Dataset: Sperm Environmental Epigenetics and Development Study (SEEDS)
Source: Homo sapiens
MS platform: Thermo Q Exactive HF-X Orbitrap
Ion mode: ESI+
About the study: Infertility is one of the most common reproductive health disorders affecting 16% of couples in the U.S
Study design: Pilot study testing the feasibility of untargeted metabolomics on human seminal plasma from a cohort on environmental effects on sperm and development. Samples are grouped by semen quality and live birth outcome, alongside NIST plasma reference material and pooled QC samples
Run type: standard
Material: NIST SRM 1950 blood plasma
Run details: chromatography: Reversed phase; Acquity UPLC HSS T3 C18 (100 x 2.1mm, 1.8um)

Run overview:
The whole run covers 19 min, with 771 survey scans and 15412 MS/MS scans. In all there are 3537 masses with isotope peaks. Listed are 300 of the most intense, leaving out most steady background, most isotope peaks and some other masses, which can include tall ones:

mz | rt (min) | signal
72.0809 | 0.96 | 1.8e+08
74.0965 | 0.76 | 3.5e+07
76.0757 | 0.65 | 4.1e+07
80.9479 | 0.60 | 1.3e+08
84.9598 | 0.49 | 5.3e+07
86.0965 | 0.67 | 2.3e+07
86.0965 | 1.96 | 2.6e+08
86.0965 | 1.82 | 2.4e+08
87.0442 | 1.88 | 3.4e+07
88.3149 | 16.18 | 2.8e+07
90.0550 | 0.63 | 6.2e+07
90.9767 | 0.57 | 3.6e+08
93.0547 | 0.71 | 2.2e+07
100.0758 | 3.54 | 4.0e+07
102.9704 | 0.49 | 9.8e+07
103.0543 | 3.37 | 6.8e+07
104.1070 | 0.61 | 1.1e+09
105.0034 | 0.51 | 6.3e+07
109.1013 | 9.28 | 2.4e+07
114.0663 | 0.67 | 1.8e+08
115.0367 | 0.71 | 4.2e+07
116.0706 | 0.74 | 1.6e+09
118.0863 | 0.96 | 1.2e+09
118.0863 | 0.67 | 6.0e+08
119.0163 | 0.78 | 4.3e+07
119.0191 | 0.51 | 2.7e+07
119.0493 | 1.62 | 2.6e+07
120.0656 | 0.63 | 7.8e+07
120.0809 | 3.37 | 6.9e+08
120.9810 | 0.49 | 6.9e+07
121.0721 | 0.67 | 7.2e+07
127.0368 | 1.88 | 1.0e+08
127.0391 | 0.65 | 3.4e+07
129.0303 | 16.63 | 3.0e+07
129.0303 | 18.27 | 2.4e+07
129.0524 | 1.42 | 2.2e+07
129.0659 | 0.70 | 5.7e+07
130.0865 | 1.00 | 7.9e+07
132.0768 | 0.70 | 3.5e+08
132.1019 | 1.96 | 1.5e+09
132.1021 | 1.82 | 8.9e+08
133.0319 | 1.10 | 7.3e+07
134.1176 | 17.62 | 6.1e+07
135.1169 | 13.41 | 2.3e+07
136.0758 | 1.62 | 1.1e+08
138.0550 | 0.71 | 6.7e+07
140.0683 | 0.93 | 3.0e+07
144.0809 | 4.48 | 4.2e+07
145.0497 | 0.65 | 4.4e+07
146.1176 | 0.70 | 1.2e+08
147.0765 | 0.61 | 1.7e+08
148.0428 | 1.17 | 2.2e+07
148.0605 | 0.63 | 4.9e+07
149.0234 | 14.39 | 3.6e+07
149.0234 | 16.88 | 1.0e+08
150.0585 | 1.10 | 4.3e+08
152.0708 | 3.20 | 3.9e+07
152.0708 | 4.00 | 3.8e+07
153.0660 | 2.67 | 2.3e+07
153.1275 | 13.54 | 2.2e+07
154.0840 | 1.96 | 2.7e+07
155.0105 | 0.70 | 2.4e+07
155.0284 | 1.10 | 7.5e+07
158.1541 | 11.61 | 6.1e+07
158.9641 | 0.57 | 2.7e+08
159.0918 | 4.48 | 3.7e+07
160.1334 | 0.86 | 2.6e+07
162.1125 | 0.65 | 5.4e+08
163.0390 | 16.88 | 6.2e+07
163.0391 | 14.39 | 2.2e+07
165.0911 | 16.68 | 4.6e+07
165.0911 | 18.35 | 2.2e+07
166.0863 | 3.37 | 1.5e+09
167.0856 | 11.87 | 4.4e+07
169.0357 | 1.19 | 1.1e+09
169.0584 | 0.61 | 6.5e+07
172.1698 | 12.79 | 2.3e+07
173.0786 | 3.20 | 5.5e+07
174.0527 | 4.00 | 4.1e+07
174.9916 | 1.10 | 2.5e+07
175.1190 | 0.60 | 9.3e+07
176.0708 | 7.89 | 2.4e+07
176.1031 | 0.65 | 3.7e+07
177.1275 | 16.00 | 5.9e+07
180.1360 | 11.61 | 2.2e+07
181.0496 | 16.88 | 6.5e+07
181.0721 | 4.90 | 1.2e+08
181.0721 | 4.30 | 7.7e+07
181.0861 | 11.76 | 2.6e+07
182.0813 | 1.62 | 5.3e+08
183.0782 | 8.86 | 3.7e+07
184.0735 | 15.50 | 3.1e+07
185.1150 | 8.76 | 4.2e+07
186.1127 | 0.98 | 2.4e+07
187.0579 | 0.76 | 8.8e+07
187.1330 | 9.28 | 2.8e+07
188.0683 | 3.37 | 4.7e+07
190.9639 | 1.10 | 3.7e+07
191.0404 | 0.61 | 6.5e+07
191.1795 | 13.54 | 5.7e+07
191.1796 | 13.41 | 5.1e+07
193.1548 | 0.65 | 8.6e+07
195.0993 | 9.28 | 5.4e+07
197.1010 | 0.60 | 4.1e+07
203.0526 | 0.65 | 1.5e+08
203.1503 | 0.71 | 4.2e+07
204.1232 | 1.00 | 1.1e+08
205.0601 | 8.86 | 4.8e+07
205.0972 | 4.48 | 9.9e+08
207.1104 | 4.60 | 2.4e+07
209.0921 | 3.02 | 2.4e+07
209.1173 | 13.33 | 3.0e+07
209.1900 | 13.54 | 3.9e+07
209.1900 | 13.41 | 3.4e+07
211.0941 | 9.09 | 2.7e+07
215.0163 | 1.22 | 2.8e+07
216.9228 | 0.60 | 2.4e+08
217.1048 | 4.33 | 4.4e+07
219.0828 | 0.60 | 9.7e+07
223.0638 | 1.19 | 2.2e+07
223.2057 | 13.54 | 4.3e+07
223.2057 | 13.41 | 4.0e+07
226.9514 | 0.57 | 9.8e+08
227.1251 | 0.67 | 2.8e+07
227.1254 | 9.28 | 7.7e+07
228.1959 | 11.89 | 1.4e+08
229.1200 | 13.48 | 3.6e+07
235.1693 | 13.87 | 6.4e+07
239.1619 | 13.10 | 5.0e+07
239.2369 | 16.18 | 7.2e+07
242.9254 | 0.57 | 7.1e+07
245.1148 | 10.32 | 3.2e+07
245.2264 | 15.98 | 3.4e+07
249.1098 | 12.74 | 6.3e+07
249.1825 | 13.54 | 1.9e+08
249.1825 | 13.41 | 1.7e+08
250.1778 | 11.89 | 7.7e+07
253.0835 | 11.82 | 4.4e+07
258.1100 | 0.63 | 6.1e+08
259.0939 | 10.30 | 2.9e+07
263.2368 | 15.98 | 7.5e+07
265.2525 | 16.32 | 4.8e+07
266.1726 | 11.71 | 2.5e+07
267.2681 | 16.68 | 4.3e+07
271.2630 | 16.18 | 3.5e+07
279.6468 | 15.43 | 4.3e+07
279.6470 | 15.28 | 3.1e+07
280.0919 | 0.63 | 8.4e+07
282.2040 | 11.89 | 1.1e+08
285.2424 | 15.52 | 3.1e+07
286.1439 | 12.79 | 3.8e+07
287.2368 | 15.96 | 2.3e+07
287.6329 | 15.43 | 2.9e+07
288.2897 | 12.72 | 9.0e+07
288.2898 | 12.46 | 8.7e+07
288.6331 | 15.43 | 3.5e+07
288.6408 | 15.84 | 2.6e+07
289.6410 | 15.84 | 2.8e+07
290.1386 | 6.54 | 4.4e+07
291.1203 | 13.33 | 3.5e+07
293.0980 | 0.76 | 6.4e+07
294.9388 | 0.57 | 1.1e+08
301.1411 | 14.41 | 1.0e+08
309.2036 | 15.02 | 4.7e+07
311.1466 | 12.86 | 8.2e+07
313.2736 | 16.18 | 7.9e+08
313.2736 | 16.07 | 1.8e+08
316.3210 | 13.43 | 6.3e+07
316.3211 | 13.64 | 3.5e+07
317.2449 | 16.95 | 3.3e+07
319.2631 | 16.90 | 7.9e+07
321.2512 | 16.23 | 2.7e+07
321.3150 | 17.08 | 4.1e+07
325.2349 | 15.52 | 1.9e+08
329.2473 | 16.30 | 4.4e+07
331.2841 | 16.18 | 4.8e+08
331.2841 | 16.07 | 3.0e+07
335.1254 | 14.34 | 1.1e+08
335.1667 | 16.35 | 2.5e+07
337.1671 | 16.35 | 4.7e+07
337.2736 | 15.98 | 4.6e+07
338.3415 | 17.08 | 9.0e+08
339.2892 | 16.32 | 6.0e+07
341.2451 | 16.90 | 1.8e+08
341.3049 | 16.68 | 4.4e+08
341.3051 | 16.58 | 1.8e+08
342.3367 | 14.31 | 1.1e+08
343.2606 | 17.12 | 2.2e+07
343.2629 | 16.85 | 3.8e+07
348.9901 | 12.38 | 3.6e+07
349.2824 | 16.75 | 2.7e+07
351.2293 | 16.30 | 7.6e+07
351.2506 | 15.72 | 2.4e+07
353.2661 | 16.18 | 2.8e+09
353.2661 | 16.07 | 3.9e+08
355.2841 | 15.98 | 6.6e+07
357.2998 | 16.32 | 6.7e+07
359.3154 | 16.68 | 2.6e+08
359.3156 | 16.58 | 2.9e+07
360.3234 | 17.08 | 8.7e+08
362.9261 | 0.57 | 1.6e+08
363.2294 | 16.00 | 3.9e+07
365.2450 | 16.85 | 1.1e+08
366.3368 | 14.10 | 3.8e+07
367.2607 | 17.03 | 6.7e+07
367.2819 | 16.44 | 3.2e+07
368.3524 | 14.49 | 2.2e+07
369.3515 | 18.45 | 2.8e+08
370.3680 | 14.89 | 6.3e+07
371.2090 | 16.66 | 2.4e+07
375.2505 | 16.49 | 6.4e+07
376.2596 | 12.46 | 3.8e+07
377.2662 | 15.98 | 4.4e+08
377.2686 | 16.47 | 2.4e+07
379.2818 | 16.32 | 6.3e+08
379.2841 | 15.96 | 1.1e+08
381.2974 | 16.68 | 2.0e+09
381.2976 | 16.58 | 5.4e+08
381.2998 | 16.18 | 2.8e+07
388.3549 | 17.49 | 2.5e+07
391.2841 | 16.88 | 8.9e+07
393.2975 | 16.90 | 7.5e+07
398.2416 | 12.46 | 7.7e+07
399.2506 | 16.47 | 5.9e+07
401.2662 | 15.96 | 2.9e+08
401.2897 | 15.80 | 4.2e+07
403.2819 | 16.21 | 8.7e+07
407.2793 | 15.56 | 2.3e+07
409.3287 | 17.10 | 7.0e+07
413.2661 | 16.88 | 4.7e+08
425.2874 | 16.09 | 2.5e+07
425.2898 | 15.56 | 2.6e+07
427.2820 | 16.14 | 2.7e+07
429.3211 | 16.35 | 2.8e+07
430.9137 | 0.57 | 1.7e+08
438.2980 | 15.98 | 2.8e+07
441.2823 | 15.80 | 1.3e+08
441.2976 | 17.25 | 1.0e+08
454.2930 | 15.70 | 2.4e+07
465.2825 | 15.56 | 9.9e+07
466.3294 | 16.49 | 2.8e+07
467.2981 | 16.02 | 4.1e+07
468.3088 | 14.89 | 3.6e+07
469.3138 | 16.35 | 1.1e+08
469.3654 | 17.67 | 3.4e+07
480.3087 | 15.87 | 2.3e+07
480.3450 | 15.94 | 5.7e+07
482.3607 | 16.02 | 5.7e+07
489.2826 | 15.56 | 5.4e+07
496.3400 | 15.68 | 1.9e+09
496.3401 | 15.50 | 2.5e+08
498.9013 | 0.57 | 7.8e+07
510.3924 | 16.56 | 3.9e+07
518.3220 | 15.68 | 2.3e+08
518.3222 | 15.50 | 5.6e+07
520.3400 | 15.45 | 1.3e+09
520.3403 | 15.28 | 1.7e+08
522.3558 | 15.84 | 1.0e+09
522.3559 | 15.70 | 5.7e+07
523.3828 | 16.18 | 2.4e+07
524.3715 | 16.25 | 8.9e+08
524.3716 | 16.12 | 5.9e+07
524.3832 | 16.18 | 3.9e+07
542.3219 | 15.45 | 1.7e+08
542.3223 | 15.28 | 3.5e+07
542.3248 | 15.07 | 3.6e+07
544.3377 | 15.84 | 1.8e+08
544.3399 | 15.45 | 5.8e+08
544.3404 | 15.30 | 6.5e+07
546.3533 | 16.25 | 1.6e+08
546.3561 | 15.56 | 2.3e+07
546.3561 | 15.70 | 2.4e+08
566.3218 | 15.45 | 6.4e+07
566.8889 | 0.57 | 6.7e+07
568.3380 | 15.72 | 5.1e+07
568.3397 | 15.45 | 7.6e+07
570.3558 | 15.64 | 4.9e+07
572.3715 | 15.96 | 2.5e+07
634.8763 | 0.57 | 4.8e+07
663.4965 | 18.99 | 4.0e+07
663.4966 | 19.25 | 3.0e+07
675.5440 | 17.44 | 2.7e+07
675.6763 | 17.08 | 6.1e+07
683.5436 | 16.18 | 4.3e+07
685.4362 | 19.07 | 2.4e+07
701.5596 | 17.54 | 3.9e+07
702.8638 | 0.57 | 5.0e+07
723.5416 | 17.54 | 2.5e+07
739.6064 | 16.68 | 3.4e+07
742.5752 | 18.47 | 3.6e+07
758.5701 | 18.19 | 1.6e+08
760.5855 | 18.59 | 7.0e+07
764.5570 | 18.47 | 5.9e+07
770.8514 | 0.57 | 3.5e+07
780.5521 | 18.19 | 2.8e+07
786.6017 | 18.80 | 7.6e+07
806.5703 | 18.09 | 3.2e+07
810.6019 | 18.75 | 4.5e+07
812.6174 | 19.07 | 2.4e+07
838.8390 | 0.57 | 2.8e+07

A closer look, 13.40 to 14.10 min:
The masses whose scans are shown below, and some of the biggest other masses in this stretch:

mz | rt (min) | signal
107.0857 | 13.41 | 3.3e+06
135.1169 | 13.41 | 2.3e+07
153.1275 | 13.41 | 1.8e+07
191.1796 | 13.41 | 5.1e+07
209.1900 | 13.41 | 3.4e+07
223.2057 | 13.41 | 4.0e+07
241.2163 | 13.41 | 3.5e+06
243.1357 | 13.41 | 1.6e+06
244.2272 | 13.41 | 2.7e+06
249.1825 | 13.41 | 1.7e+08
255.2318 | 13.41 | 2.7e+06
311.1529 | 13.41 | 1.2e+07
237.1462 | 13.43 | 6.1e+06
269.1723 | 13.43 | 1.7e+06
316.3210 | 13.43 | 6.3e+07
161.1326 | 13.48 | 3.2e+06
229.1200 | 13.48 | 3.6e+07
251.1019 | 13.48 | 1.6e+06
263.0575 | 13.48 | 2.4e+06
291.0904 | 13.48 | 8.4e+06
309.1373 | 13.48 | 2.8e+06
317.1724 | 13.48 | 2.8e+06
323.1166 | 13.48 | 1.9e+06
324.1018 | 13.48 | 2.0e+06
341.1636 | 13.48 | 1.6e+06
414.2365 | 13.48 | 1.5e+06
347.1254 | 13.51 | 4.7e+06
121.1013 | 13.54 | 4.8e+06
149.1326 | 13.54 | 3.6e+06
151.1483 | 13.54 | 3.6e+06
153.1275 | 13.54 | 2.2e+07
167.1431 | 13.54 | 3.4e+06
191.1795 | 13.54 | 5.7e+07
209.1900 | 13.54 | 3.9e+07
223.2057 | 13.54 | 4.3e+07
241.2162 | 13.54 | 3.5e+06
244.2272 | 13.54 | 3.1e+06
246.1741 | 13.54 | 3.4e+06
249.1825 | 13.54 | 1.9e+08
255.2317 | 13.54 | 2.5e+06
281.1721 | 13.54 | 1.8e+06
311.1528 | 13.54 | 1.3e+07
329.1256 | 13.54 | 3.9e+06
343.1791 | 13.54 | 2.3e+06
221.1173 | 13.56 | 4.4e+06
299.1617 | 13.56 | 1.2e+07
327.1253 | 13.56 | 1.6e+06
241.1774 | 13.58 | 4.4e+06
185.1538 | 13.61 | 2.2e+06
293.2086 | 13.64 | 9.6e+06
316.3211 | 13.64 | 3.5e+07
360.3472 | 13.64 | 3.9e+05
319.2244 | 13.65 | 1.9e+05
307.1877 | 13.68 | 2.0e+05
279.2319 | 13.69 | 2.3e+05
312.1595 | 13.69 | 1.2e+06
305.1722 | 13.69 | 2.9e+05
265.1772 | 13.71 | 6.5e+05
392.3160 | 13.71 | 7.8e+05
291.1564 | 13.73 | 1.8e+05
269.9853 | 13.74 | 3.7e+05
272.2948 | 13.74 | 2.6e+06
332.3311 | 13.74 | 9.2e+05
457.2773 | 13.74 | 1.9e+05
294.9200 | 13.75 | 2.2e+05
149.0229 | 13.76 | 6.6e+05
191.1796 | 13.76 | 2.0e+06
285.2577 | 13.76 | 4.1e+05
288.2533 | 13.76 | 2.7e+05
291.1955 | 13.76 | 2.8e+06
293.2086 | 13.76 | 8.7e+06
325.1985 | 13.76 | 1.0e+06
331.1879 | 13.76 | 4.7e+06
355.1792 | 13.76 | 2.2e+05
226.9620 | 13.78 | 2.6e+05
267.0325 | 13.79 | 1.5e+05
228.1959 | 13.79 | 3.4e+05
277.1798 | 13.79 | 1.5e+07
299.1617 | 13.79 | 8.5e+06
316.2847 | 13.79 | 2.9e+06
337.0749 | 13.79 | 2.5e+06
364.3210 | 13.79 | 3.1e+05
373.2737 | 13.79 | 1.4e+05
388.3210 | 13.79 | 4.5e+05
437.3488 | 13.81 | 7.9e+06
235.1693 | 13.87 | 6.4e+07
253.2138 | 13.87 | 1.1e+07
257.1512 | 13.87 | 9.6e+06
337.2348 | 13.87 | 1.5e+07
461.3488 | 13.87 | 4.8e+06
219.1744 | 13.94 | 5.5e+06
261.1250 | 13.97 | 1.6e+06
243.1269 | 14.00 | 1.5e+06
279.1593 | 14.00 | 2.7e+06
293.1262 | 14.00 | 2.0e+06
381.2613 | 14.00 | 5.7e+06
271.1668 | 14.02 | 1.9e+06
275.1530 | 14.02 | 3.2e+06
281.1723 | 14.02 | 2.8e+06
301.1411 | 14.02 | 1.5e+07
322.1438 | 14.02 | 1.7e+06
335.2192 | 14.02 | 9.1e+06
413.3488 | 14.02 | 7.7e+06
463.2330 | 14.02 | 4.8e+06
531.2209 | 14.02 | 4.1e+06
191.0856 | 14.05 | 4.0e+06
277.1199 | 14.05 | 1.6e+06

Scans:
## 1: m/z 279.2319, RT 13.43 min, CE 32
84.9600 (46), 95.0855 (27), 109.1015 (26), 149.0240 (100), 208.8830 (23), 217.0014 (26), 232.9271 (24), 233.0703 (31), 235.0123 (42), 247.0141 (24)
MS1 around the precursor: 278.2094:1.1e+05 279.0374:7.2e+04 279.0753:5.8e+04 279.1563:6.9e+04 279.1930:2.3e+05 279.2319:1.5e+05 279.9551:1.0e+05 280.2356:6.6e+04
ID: Tentative composition C18H31O2+. The spectrum may be mixed.

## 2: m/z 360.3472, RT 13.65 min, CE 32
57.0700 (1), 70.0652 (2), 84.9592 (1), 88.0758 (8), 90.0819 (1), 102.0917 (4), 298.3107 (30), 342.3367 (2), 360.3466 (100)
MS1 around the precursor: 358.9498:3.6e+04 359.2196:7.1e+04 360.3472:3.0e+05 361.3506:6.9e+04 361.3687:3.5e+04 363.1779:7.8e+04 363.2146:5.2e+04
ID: C21H46NO3+; most likely C21H45NO3 as [M+H]+. No structure assigned. Class: Organonitrogen compounds.
Peak assignments: 360.3466 = C21H46NO3+ precursor | 342.3367 = C21H44NO2+ (loss of H2O) | 298.3107 = C19H40NO+ (loss of C2H6O2) | 102.0917 = C5H12NO+ | 88.0758 = C4H10NO+ | 70.0652 = C4H8N+
Chance of each structure for C21H45NO3 [M+H]+: CCCCCCCCCCCCCCCN(CCO)CCOCCO (in silico): 22% | other: 78%

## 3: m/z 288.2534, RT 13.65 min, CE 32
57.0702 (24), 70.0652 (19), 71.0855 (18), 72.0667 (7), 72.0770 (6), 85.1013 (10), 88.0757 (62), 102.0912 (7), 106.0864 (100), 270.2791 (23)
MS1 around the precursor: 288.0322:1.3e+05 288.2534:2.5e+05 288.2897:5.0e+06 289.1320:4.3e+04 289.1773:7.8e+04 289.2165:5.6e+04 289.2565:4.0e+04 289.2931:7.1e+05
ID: C16H33NO3, [M+H]+: Lauryl diethanolamide or an isomer (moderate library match). CCCCCCCCCCCC(=O)N(CCO)CCO The spectrum does not place double bonds or branches. Compound class: Fatty Acyls.
Peak assignments: 106.0864 = C4H12NO2+ | 88.0757 = C4H10NO+ | 71.0855 = C5H11+ | 70.0652 = C4H8N+ | 57.0702 = C4H9+

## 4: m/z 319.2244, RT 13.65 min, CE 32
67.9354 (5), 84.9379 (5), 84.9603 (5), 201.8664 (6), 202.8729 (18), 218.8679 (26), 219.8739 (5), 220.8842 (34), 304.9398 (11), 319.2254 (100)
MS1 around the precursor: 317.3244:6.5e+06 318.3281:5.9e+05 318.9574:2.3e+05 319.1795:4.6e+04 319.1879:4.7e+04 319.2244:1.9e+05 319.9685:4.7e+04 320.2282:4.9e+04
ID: No formula scored well. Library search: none. The spectrum may be mixed.

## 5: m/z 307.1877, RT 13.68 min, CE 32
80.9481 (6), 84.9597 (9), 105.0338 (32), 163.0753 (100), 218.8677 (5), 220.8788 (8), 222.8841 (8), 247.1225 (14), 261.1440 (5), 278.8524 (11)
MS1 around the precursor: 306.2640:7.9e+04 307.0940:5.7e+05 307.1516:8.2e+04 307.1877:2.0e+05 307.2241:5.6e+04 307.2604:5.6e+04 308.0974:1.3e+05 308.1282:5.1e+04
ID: Tentative composition C16H28NaO4+. This ion alone may not settle the call. The spectrum may be mixed.
Peak assignments: 163.0753 = C10H11O2+ | 105.0338 = C7H5O+

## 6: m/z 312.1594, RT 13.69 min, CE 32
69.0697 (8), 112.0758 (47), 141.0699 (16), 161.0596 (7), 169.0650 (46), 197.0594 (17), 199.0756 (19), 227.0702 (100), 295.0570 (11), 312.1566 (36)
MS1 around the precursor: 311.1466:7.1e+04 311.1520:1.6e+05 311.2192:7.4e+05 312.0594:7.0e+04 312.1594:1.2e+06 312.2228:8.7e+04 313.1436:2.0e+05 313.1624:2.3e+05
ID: [M+H]+ of C19H21NO3, probably Piperettine, O=C(C=CC=CC=Cc1ccc2c(c1)OCO2)N1CCCCC1. Class: Benzodioxoles.
Peak assignments: 312.1566 = C19H22NO3+ precursor | 227.0702 = C14H11O3+ (piece *C(=O)C=CC=CC=Cc1ccc2c(c1)OCO2) | 199.0756 = C13H11O2+ (piece *C=CC=CC=Cc1ccc2c(c1)OCO2) | 197.0594 = C13H9O2+ | 169.0650 = C12H9O+ | 161.0596 = C10H9O2+ | 141.0699 = C11H9+ | 112.0758 = C6H10NO+ (piece *C(=O)N1CCCCC1) | 69.0697 = C5H9+
Chance of each structure for C19H21NO3 [M+H]+: Piperettine, O=C(C=CC=CC=Cc1ccc2c(c1)OCO2)N1CCCCC1: 71% | other: 29%

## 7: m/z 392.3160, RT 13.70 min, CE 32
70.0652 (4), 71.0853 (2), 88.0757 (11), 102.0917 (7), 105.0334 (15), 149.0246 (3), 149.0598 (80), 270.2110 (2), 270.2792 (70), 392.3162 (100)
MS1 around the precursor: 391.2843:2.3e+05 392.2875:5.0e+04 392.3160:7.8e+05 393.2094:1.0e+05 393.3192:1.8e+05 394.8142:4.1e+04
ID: Tentative composition C24H42NO3+. Class: Benzene and substituted derivatives.
Peak assignments: 392.3162 = C24H42NO3+ precursor | 270.2792 = C17H36NO+ | 149.0598 = C9H9O2+ | 105.0334 = C7H5O+ | 102.0917 = C5H12NO+ | 88.0757 = C4H10NO+ | 70.0652 = C4H8N+
Chance of each structure for C24H41NO3 [M+H]+: CCCCCCCCCCCCCN(CCO)CCOC(=O)c1ccccc1 (in silico): 19% | other: 81%

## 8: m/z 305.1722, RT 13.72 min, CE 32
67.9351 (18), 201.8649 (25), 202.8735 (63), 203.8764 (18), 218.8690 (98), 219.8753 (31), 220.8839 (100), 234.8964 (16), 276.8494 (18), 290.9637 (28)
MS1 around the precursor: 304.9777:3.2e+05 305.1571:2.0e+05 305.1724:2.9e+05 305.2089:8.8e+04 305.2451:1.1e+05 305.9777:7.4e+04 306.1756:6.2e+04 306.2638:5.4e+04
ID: Tentative composition C16H26NaO4+. This ion alone may not settle the call. Some main peaks are unassigned, so the spectrum may be mixed. The spectrum may be mixed.

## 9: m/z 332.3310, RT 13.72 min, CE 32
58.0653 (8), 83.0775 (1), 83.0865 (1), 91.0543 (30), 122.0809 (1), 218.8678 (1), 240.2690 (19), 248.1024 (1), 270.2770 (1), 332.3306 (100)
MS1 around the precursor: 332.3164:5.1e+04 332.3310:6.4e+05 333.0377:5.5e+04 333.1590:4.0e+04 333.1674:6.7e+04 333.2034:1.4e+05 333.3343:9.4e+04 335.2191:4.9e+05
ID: [M]+ of C23H42N: Benzyl-dimethyl-tetradecylammonium, CCCCCCCCCCCCCC[N+](C)(C)Cc1ccccc1, or an isomer much like it. Class: Benzene and substituted derivatives.
Peak assignments: 332.3306 = C23H42N+ precursor | 240.2690 = C16H34N+ (loss of C7H8) | 91.0543 = C7H7+ | 58.0653 = C3H8N+

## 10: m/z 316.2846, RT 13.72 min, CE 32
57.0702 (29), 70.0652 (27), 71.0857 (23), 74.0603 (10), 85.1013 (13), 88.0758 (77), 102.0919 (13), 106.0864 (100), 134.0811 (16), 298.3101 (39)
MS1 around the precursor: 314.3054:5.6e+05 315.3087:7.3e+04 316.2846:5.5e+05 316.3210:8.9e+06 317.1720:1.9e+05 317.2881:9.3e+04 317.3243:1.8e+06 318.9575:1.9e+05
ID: The ion is C18H38NO3+.
Peak assignments: 134.0811 = C5H12NO3+ | 106.0864 = C4H12NO2+ | 102.0919 = C5H12NO+ | 88.0758 = C4H10NO+ | 85.1013 = C6H13+ | 74.0603 = C3H8NO+ | 71.0857 = C5H11+ | 70.0652 = C4H8N+ | 57.0702 = C4H9+
Chance of each structure for C18H37NO3 [M+H]+: N,N-bis(2-hydroxyethyl)tetradecanamide, CCCCCCCCCCCCCC(=O)N(CCO)CCO: 25% | other: 75%

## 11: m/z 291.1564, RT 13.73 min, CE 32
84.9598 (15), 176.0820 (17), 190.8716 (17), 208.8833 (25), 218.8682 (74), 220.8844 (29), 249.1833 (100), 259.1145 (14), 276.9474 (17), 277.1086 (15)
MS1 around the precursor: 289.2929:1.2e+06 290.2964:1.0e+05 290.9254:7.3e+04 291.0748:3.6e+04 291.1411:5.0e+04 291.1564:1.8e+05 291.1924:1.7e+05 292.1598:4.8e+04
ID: Reads as inorganic or metal-containing ion. This scan alone may not settle the call. The spectrum may be mixed.

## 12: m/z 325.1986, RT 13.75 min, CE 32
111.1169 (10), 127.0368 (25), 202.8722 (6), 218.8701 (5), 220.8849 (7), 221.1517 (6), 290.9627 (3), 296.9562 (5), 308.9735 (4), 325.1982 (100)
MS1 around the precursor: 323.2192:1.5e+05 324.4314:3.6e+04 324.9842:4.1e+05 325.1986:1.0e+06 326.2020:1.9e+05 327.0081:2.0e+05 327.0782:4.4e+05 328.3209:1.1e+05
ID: C16H30NaO5+; most likely C16H30O5 as [M+Na]+. No structure assigned. Class: Carboxylic acids and derivatives.
Peak assignments: 325.1982 = C16H30NaO5+ precursor | 221.1517 = C12H22NaO2+ | 127.0368 = C4H8NaO3+ | 111.1169 = C8H15+
Chance of each structure for C16H30O5 [M+Na]+: CC(C)C(=O)OCC(C)(C)C(OC(=O)C(C)(C)O)C(C)C (in silico): 7% | CC(C)C(=O)OC(C(C)C)C(C)(C)COC(=O)C(C)(C)O (in silico): 3% | other: 90%

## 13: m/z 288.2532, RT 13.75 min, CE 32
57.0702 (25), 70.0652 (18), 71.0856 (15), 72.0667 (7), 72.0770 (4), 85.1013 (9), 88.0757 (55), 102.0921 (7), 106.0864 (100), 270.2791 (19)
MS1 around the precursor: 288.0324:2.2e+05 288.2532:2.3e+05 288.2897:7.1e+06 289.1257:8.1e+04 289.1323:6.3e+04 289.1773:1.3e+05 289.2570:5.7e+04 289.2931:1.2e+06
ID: Formula C16H33NO3, ion [M+H]+. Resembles Lauryl diethanolamide (CCCCCCCCCCCC(=O)N(CCO)CCO) but not peak for peak; possibly an isomer. The spectrum does not place double bonds or branches. Belongs to Lipids and lipid-like molecules / Fatty Acyls.
Peak assignments: 106.0864 = C4H12NO2+ | 88.0757 = C4H10NO+ | 71.0856 = C5H11+ | 70.0652 = C4H8N+ | 57.0702 = C4H9+

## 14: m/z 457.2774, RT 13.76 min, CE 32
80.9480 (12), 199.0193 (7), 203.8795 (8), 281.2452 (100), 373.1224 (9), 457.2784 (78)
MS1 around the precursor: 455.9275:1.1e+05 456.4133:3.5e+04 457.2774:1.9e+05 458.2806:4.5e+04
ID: Tentative composition C22H42NaO8+.
Peak assignments: 457.2784 = C22H42NaO8+ precursor | 281.2452 = C16H34NaO2+

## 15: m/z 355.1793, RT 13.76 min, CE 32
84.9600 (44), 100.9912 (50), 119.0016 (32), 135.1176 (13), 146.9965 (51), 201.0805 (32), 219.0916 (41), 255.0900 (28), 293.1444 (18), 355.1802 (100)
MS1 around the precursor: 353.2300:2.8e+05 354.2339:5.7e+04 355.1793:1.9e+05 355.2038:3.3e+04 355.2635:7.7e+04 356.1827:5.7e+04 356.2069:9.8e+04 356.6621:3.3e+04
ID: Reads as calcium adduct ion (CaC17H31O5+).

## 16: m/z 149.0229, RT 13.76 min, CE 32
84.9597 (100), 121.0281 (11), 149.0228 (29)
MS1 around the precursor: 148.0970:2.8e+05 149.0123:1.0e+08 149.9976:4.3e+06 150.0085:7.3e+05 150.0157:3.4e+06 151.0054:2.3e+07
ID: The ion is C8H5O3+. May be an in-source fragment. Some main peaks are unassigned, so the spectrum may be mixed. The spectrum may be mixed.

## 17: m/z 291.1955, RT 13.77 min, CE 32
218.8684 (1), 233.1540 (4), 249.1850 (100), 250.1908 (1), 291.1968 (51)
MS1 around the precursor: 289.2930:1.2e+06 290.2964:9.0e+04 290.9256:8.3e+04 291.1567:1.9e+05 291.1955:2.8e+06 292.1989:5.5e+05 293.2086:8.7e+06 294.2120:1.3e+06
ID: The ion is C18H27O3+.
Peak assignments: 291.1968 = C18H27O3+ precursor | 249.1850 = C16H25O2+ (loss of C2H2O) | 233.1540 = C15H21O2+ (loss of C3H6O)

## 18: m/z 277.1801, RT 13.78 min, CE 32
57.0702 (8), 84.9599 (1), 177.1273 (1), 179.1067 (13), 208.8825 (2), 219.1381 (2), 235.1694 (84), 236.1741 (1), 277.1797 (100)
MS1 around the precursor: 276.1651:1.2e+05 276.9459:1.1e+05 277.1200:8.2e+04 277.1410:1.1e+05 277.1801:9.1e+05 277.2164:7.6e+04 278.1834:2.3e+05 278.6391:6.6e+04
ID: The ion is C17H25O3+.
Peak assignments: 277.1797 = C17H25O3+ precursor | 235.1694 = C15H23O2+ (loss of C2H2O) | 179.1067 = C11H15O2+ (loss of C6H10O) | 57.0702 = C4H9+

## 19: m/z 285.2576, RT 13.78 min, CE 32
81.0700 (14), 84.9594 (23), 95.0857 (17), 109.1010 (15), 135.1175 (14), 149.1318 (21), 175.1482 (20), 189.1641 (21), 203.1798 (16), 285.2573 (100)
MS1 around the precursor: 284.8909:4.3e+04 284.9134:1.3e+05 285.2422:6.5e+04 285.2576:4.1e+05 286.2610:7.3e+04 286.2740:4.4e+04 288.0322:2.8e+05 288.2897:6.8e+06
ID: Tentative composition C21H33+.
Peak assignments: 285.2573 = C21H33+ precursor | 203.1798 = C15H23+ (loss of C6H10) | 189.1641 = C14H21+ (loss of C7H12) | 175.1482 = C13H19+ | 149.1318 = C11H17+ | 135.1175 = C10H15+ | 109.1010 = C8H13+ | 95.0857 = C7H11+ | 81.0700 = C6H9+

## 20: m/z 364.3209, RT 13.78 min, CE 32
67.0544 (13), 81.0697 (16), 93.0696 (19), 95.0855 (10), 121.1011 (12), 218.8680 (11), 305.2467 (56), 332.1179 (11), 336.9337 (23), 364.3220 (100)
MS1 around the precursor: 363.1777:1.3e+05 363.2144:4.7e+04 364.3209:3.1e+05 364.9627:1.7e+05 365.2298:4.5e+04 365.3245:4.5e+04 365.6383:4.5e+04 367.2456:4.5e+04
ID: C23H42NO2+; most likely C23H42NO2 as [M]+. No structure assigned.
Peak assignments: 364.3220 = C23H42NO2+ precursor | 305.2467 = C20H33O2+ (loss of C3H9N) | 121.1011 = C9H13+ | 95.0855 = C7H11+ | 93.0696 = C7H9+ | 81.0697 = C6H9+ | 67.0544 = C5H7+

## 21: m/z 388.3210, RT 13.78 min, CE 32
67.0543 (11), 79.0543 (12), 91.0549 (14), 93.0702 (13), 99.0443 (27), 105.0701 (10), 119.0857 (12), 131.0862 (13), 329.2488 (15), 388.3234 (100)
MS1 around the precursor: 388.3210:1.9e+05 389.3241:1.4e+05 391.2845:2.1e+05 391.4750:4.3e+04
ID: Mass differences fit C3H9N to 329.2488. Fragments with one fitting formula: 131.0862 C10H11+, 119.0857 C9H11+, 105.0701 C8H9+, 99.0443 C5H7O2+, 93.0702 C7H9+, 79.0543 C6H7+, 67.0543 C5H7+. No formula scored well. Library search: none.

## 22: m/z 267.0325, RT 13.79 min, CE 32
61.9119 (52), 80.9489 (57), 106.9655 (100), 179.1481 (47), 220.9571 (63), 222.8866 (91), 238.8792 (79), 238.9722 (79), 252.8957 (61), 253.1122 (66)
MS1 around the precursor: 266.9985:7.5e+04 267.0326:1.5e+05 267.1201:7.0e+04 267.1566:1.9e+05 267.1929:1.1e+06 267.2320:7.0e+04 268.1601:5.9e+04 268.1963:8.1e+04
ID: Reads as inorganic or metal-containing ion. The spectrum may be mixed.

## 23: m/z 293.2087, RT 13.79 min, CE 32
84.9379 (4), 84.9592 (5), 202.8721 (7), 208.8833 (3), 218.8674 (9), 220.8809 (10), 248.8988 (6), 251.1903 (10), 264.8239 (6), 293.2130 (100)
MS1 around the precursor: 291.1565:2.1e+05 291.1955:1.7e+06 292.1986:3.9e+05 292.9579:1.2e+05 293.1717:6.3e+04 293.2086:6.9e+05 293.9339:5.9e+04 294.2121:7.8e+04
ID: Reads as inorganic or metal-containing ion. This scan alone may not settle the call.

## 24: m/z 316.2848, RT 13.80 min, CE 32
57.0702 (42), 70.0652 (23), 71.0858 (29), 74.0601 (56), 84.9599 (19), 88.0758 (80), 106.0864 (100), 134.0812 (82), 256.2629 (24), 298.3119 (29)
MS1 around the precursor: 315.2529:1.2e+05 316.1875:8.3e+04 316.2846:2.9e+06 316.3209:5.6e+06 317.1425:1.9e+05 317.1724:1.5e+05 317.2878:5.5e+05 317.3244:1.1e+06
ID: C18H38NO3+; most likely C18H37NO3 as [M+H]+. No structure assigned. The spectrum may be mixed.
Peak assignments: 256.2629 = C16H34NO+ (loss of C2H4O2) | 134.0812 = C5H12NO3+ | 106.0864 = C4H12NO2+ | 88.0758 = C4H10NO+ | 74.0601 = C3H8NO+ | 71.0858 = C5H11+ | 70.0652 = C4H8N+ | 57.0702 = C4H9+

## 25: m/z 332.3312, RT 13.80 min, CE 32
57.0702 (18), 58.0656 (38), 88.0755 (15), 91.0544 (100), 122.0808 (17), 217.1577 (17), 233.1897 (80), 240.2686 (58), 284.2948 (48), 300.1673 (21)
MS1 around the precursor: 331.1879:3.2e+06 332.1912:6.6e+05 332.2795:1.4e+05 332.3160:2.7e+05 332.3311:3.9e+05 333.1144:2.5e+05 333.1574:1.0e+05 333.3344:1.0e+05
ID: Fragments with one fitting formula: 122.0808 C4H12NO3+, 91.0544 C7H7+, 88.0755 C4H10NO+, 58.0656 C3H8N+, 57.0702 C4H9+. Often a marker: 91.0544 (benzyl or tropylium); isomers are possible. No formula scored well. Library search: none. The spectrum may be mixed.

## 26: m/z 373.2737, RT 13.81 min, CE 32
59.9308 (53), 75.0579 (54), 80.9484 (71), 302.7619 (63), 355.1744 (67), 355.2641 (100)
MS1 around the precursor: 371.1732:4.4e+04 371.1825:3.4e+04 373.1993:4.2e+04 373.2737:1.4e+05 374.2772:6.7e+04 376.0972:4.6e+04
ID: Tentative composition C24H37O3+.

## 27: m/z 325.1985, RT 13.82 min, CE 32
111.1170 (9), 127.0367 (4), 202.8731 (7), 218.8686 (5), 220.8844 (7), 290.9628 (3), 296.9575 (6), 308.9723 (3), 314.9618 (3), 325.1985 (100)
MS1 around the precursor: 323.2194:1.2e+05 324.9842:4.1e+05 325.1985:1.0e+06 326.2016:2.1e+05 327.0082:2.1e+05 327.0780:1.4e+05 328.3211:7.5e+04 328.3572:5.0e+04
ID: C16H30NaO5+; most likely C16H30O5 as [M+Na]+. No structure assigned.

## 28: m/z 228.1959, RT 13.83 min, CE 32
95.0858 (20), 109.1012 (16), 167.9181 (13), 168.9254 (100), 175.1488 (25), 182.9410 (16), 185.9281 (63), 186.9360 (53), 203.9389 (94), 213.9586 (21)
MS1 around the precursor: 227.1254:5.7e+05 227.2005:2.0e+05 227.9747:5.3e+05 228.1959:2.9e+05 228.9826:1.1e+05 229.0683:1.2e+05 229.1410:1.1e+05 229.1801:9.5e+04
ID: Tentative composition C13H26NO2+. The call may need more than this one scan. Some main peaks are unassigned, so the spectrum may be mixed. The spectrum may be mixed.

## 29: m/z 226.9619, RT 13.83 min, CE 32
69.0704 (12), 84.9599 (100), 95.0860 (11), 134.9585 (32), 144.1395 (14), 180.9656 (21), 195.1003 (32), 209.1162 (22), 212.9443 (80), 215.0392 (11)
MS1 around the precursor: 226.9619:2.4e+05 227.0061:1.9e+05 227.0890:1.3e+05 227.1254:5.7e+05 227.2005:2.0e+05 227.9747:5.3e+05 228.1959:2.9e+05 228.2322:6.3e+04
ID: No formula scored well. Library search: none. The spectrum may be mixed.

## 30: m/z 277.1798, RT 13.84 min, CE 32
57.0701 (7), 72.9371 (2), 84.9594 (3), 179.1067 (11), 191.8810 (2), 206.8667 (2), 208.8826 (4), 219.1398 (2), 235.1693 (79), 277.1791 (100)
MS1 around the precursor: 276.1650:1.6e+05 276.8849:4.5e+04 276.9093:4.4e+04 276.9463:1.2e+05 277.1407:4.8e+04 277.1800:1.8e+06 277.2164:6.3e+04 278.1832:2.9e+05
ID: Tentative composition C17H25O3+. This scan alone may not settle the call.
Peak assignments: 277.1791 = C17H25O3+ precursor | 235.1693 = C15H23O2+ (loss of C2H2O) | 179.1067 = C11H15O2+ (loss of C6H10O) | 57.0701 = C4H9+

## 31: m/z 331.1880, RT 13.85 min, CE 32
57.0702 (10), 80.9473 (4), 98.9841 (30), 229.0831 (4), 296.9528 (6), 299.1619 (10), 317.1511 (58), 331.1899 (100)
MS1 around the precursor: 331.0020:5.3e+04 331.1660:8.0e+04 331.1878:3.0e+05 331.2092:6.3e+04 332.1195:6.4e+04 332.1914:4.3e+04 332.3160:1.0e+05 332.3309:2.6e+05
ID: Tentative composition C18H28NaO4+. This scan alone may not settle the call.

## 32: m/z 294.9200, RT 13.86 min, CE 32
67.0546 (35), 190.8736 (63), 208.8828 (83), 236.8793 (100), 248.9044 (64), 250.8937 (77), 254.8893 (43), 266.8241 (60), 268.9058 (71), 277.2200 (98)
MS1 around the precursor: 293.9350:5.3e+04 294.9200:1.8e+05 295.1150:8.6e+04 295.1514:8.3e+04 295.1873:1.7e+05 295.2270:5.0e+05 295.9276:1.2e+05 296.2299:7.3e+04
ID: Reads as inorganic or metal-containing ion. The spectrum may be mixed.

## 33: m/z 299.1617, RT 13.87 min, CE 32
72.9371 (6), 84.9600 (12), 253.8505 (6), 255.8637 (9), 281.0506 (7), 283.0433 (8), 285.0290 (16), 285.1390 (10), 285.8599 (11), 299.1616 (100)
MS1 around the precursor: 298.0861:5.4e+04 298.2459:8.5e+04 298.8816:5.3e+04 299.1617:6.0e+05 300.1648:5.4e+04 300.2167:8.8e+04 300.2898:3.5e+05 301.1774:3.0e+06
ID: The ion is C17H24NaO3+. This scan alone may not settle the call.

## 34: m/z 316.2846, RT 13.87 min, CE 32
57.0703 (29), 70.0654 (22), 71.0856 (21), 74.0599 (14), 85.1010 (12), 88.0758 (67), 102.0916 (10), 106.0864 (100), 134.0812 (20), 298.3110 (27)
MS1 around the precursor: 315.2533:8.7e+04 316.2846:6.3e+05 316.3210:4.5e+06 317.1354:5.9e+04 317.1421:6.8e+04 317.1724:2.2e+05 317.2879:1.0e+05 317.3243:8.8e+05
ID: The ion is C18H38NO3+.
Peak assignments: 134.0812 = C5H12NO3+ | 106.0864 = C4H12NO2+ | 102.0916 = C5H12NO+ | 88.0758 = C4H10NO+ | 85.1010 = C6H13+ | 74.0599 = C3H8NO+ | 71.0856 = C5H11+ | 70.0654 = C4H8N+ | 57.0703 = C4H9+
Chance of each structure for C18H37NO3 [M+H]+: N,N-bis(2-hydroxyethyl)tetradecanamide, CCCCCCCCCCCCCC(=O)N(CCO)CCO: 25% | other: 75%

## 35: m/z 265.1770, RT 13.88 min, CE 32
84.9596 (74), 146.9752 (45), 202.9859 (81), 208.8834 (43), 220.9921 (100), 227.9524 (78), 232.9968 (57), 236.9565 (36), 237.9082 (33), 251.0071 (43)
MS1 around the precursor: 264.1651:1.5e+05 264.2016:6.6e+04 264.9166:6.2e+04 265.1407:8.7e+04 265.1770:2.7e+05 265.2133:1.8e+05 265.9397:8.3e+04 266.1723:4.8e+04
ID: No formula scored well. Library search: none. The spectrum may be mixed.

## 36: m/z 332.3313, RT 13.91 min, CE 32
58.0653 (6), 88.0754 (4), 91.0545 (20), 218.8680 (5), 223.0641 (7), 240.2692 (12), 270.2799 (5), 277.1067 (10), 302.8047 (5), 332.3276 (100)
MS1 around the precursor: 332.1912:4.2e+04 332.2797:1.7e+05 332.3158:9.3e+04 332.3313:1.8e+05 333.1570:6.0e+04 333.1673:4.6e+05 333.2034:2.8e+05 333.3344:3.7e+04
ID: Fragments with one fitting formula: 91.0545 C7H7+, 88.0754 C4H10NO+, 58.0653 C3H8N+. Often a marker: 91.0545 (benzyl or tropylium); isomers are possible. No formula scored well. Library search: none. The spectrum may be mixed.

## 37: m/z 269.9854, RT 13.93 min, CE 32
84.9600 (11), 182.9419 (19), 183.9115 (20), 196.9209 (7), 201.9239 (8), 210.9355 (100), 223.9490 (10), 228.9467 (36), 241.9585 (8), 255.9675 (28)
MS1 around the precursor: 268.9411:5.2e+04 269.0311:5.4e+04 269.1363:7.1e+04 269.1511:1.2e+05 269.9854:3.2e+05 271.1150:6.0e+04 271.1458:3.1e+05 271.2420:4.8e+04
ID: Reads as inorganic or metal-containing ion.

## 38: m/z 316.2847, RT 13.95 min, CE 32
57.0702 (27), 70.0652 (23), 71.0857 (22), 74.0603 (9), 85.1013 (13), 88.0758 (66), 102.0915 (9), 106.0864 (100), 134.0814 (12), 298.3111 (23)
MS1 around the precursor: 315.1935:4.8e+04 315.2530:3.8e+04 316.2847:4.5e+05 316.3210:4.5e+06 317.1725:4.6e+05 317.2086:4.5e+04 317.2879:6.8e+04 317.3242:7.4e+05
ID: C18H38NO3+; most likely C18H37NO3 as [M+H]+. No structure assigned. The spectrum may be mixed.
Peak assignments: 134.0814 = C5H12NO3+ | 106.0864 = C4H12NO2+ | 102.0915 = C5H12NO+ | 88.0758 = C4H10NO+ | 85.1013 = C6H13+ | 74.0603 = C3H8NO+ | 71.0857 = C5H11+ | 70.0652 = C4H8N+ | 57.0702 = C4H9+
Chance of each structure for C18H37NO3 [M+H]+: N,N-bis(2-hydroxyethyl)tetradecanamide, CCCCCCCCCCCCCC(=O)N(CCO)CCO: 25% | other: 75%

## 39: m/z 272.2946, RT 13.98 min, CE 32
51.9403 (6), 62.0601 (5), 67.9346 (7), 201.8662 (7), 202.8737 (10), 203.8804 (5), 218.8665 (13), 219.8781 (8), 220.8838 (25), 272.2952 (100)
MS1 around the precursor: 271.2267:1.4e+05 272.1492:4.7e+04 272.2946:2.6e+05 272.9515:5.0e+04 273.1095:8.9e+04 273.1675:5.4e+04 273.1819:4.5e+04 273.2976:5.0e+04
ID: Tentative composition C17H38NO+. The call may need more than this one scan.

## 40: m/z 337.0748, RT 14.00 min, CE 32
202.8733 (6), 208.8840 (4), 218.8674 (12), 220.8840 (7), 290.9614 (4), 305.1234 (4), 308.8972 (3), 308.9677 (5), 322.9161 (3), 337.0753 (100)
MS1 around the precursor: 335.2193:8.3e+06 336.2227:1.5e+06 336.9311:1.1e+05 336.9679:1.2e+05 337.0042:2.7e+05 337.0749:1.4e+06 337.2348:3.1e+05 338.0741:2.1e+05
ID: Reads as iron adduct ion (Fe2C9H27N3O3+).

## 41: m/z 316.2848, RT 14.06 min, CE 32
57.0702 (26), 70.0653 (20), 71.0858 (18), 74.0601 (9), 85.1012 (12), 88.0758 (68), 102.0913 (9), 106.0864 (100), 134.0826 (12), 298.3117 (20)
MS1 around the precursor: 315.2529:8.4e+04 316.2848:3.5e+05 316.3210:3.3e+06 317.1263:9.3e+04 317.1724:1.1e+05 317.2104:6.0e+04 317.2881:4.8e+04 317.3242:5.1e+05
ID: C18H38NO3+; most likely C18H37NO3 as [M+H]+. No structure assigned. The spectrum may be mixed.
Peak assignments: 106.0864 = C4H12NO2+ | 102.0913 = C5H12NO+ | 88.0758 = C4H10NO+ | 85.1012 = C6H13+ | 74.0601 = C3H8NO+ | 71.0858 = C5H11+ | 70.0653 = C4H8N+ | 57.0702 = C4H9+
Chance of each structure for C18H37NO3 [M+H]+: N,N-bis(2-hydroxyethyl)tetradecanamide, CCCCCCCCCCCCCC(=O)N(CCO)CCO: 25% | other: 75%

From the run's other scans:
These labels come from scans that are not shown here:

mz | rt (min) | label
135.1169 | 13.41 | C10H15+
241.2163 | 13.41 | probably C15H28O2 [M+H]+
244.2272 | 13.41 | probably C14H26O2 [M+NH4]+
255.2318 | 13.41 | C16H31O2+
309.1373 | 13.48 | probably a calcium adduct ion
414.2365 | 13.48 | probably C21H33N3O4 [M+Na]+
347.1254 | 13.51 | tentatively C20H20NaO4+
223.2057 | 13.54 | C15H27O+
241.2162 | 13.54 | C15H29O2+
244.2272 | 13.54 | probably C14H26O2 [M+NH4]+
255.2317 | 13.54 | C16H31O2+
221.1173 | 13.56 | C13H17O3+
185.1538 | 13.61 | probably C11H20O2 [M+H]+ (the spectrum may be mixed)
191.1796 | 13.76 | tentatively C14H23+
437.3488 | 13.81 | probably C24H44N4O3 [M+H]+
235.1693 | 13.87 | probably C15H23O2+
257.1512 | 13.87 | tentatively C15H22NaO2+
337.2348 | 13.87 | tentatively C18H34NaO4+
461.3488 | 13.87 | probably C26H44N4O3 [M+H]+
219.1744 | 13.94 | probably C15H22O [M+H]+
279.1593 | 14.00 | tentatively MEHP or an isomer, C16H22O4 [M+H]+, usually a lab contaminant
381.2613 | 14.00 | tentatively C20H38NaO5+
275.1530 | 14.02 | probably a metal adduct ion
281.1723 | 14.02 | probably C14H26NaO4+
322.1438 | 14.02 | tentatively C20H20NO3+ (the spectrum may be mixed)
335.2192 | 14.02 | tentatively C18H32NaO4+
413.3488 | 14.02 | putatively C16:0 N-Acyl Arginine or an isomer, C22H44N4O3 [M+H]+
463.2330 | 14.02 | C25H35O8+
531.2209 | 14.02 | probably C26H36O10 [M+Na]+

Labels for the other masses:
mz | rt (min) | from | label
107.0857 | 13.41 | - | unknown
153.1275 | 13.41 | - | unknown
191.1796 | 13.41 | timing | probably [M+H-2H2O]+ of the molecule that gives 244.2272 (C14H26O2)
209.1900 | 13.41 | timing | probably [M+H-H2O]+ of the molecule that gives 244.2272 (C14H26O2)
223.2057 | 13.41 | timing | probably [M+H-H2O]+ of the molecule that gives 241.2163 (C15H28O2)
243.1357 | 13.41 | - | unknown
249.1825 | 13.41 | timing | probably [M+Na]+ of the molecule that gives 244.2272 (C14H26O2)
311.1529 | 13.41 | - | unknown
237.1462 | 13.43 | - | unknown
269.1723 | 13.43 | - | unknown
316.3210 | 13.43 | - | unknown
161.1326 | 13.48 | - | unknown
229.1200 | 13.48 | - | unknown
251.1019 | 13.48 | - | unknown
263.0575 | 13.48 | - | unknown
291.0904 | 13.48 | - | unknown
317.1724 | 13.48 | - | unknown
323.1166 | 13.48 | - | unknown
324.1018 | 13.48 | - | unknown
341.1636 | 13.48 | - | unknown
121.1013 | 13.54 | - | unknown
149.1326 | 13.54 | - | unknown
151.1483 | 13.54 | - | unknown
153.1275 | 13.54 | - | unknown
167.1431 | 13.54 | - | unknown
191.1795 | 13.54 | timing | probably [M+H-2H2O]+ of the molecule that gives 244.2272 (C14H26O2)
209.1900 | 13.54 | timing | probably [M+H-H2O]+ of the molecule that gives 244.2272 (C14H26O2)
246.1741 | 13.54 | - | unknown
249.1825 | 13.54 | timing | probably [M+Na]+ of the molecule that gives 244.2272 (C14H26O2)
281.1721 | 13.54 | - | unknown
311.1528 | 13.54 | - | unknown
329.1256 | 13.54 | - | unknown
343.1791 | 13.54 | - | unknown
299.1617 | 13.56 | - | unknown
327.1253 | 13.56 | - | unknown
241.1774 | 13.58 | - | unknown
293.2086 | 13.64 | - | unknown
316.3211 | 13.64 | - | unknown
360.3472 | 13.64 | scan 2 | probably C21H45NO3 [M+H]+
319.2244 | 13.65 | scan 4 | unknown
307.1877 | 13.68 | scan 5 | tentatively C16H28NaO4+ (the spectrum may be mixed)
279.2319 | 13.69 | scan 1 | tentatively C18H31O2+ (the spectrum may be mixed)
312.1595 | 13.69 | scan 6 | likely Piperettine, C19H21NO3 [M+H]+
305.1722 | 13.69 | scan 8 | tentatively C16H26NaO4+ (the spectrum may be mixed)
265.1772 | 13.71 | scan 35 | unknown
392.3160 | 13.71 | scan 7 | tentatively C24H42NO3+
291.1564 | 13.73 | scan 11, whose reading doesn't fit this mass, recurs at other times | unknown (perhaps background, or a peak's tail)
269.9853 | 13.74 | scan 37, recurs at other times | probably an inorganic or metal-containing ion (perhaps background, or a peak's tail)
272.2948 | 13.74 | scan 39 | tentatively C17H38NO+
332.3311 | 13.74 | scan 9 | Benzyl-dimethyl-tetradecylammonium or an isomer, C23H42N [M]+, usually a lab contaminant
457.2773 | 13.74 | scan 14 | tentatively C22H42NaO8+
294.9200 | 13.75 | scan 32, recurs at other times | probably an inorganic or metal-containing ion (perhaps background, or a peak's tail)
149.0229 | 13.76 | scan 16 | probably C8H5O3+ (the spectrum may be mixed)
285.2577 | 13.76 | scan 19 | tentatively C21H33+
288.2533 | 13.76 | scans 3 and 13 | tentatively Lauryl diethanolamide or an isomer, C16H33NO3 [M+H]+, usually a lab contaminant
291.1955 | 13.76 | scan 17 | C18H27O3+
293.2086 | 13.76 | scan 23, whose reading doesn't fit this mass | unknown
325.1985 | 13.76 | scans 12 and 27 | probably C16H30O5 [M+Na]+
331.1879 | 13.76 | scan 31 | tentatively C18H28NaO4+
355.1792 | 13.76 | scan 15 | probably a calcium adduct ion
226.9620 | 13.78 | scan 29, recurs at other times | unknown (perhaps background, or a peak's tail)
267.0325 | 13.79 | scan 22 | probably an inorganic or metal-containing ion
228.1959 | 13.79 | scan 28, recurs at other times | tentatively C13H26NO2+ (the spectrum may be mixed) (perhaps background, or a peak's tail)
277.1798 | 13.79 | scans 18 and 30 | C17H25O3+
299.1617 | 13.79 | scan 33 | probably C17H24NaO3+
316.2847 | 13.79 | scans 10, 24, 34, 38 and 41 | probably C18H37NO3 [M+H]+ (the spectrum may be mixed)
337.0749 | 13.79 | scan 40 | probably an iron adduct ion
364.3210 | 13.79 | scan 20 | probably C23H42NO2 [M]+
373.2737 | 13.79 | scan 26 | tentatively C24H37O3+
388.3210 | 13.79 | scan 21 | unknown
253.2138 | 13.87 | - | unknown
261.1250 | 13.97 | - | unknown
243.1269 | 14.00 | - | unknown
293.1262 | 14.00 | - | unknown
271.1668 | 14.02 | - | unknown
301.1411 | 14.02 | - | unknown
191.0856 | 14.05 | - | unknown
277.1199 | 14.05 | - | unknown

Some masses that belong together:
- At 13.41 min, 2 masses probably come from one molecule, C15H28O2: 241.2163 [M+H]+ and 223.2057 [M+H-H2O]+.
- At 13.41 min, 4 masses probably come from one molecule, C14H26O2: 244.2272 [M+NH4]+, 249.1825 [M+Na]+, 209.1900 [M+H-H2O]+ and 191.1796 [M+H-2H2O]+.
- At 13.54 min, 4 masses probably come from one molecule, C14H26O2: 244.2272 [M+NH4]+, 249.1825 [M+Na]+, 209.1900 [M+H-H2O]+ and 191.1795 [M+H-2H2O]+.